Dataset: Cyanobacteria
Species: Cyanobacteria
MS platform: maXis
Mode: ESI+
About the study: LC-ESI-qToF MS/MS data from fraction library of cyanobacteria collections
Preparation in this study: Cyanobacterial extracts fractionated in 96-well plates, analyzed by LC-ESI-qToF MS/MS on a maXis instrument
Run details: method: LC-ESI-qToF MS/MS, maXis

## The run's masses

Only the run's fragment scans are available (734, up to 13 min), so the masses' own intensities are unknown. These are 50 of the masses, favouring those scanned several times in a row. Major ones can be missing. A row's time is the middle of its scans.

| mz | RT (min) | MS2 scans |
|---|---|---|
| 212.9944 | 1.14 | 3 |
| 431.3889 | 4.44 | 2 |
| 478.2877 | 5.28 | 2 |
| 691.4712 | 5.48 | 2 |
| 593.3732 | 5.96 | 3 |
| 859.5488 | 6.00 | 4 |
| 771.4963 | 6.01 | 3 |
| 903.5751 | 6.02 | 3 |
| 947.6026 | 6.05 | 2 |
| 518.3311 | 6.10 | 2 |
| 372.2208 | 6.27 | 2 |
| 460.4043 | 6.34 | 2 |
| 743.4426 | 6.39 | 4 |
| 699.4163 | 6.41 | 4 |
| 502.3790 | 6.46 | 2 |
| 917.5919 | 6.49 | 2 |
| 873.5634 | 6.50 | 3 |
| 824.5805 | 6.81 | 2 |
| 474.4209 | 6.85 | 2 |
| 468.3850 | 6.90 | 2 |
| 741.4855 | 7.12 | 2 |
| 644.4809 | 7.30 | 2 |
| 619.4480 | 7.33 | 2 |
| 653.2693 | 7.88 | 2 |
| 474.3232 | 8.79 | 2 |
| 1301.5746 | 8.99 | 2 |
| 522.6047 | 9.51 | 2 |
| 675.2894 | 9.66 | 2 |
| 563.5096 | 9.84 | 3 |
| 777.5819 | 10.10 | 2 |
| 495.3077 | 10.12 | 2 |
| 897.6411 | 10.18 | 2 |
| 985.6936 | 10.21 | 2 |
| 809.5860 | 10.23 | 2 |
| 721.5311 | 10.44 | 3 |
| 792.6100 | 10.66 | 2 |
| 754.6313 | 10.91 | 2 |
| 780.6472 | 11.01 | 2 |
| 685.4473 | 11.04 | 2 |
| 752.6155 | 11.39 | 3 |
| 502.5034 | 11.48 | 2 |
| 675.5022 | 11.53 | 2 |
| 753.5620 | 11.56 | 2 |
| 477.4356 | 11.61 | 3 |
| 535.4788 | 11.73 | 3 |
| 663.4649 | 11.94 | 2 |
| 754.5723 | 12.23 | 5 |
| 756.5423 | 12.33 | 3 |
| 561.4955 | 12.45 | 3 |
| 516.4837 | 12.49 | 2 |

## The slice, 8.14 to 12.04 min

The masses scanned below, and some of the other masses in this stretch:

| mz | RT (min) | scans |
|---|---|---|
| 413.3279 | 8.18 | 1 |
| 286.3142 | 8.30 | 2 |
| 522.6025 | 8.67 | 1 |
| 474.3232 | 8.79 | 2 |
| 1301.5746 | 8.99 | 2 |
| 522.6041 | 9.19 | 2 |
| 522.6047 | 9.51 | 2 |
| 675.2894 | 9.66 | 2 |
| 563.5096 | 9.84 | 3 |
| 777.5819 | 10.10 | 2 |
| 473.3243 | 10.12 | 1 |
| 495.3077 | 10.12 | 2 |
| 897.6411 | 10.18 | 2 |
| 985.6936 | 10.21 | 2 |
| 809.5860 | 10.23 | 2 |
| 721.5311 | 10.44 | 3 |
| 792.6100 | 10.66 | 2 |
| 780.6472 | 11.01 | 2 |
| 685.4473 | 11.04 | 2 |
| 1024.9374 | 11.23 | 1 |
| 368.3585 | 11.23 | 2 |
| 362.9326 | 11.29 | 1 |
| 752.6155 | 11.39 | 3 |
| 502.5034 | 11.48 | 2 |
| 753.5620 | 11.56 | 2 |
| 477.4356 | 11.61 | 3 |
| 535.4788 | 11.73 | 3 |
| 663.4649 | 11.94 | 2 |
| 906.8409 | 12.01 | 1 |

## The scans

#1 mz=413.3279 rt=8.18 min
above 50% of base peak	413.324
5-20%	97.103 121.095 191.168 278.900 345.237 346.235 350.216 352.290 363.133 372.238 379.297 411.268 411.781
Ion formula probably C22H46NaO5+. Another ion of the same compound would help confirm this.

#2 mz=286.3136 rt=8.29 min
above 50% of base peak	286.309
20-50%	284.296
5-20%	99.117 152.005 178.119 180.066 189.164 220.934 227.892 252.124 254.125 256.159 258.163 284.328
Ion formula probably C18H40NO+. This scan alone may not settle the call.

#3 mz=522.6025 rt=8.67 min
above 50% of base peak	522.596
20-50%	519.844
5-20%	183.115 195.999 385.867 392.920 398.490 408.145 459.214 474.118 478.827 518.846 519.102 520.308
Ion formula probably C36H76N+. This scan alone may not settle the call.

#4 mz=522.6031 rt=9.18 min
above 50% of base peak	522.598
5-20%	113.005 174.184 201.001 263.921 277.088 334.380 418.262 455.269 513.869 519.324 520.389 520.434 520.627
Ion formula probably C36H76N+. This scan alone may not settle the call.

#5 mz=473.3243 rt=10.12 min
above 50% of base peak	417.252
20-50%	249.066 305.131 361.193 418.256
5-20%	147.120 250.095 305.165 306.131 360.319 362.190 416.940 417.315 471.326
C29H46O3P+; most likely C29H45O3P as [M+H]+. No structure assigned. Class: Benzene and substituted derivatives.
Peak assignments:
- 249.066: C13H14O3P+
- 305.131: C17H22O3P+ loss of C12H24
- 361.193: C21H30O3P+ loss of C8H16
- 417.252: C25H38O3P+ loss of C4H8
Candidates for C29H45O3P [M+H]+, with the chance of each:
- CC(C)(C)c1ccc(OP(C)(=O)Oc2ccc(C(C)(C)C)cc2C(C)(C)C)c(C(C)(C)C)c1, p=0.25
- bis(2,4-ditert-butylphenyl) methyl phosphite, COP(Oc1ccc(C(C)(C)C)cc1C(C)(C)C)Oc1ccc(C(C)(C)C)cc1C(C)(C)C, p=0.14
- Cc1cc(C(C)(C)C)c(OP(O)Oc2ccc(C(C)(C)C)cc2C(C)(C)C)c(C(C)(C)C)c1, p=0.11
- not listed, p=0.50

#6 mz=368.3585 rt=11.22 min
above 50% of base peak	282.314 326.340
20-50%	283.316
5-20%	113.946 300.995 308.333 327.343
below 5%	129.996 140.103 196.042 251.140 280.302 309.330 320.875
Ion formula probably C23H46NO2+.
Peak assignments:
- 280.302: C19H38N+ loss of C4H8O2
- 282.314: C19H40N+ loss of C4H6O2
- 308.333: C21H42N+ loss of C2H4O2
- 326.340: C21H44NO+ loss of C2H2O

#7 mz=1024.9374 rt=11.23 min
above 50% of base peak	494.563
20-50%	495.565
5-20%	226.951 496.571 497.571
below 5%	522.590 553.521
Ion formula probably C66H122NO6+. This scan alone may not settle the call.
Peak assignments:
- 494.563: C34H72N+

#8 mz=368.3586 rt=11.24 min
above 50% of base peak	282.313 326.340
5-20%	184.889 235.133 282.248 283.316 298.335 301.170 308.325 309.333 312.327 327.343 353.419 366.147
Ion formula probably C23H46NO2+.
Peak assignments:
- 282.313: C19H40N+ loss of C4H6O2
- 312.327: C20H42NO+ loss of C3H4O
- 326.340: C21H44NO+ loss of C2H2O

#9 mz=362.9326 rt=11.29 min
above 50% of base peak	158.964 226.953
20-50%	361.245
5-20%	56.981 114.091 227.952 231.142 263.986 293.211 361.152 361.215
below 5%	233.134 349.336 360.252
Reads as inorganic or metal-containing ion.

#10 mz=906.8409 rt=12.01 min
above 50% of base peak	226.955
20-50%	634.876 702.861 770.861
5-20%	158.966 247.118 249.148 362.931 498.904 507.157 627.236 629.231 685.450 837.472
Ion formula probably C57H112NO6+. This scan alone may not settle the call. Some main peaks are unassigned, so the spectrum may be mixed.

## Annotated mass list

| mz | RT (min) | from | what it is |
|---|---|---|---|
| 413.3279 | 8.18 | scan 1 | tentatively C22H46NaO5+ |
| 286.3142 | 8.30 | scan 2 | tentatively C18H40NO+ |
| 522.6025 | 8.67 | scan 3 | tentatively C36H76N+ |
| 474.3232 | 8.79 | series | likely a PEG-type polymer or detergent, one of a series 44.026 Da apart in neutral mass |
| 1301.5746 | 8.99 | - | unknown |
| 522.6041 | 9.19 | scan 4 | tentatively C36H76N+ |
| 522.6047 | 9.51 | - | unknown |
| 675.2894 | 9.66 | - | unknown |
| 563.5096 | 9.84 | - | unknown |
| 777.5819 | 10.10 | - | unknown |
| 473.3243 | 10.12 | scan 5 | probably C29H45O3P [M+H]+ |
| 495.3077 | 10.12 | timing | probably [M+Na]+ of the molecule that gives 473.3243 (C29H45O3P) |
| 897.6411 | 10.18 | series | likely a PEG-type polymer or detergent, one of a series 44.026 Da apart in neutral mass |
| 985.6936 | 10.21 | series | likely a PEG-type polymer or detergent, one of a series 44.026 Da apart in neutral mass |
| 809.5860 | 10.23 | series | likely a PEG-type polymer or detergent, one of a series 44.026 Da apart in neutral mass |
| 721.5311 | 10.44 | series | likely a PEG-type polymer or detergent, one of a series 44.026 Da apart in neutral mass |
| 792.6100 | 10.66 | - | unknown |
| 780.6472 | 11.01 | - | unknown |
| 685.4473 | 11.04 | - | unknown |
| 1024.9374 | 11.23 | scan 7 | tentatively C66H122NO6+ |
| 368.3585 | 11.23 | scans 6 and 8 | tentatively C23H46NO2+ |
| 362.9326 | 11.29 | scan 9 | probably an inorganic or metal-containing ion |
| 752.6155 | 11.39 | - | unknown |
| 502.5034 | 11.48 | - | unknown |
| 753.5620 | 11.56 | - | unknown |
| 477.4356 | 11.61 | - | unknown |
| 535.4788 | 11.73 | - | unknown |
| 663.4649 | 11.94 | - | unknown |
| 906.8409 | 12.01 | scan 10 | tentatively C57H112NO6+ (the spectrum may be mixed) |

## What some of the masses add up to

- At 10.12 min, 2 masses probably come from one molecule, C29H45O3P: 473.3243 [M+H]+ and 495.3077 [M+Na]+.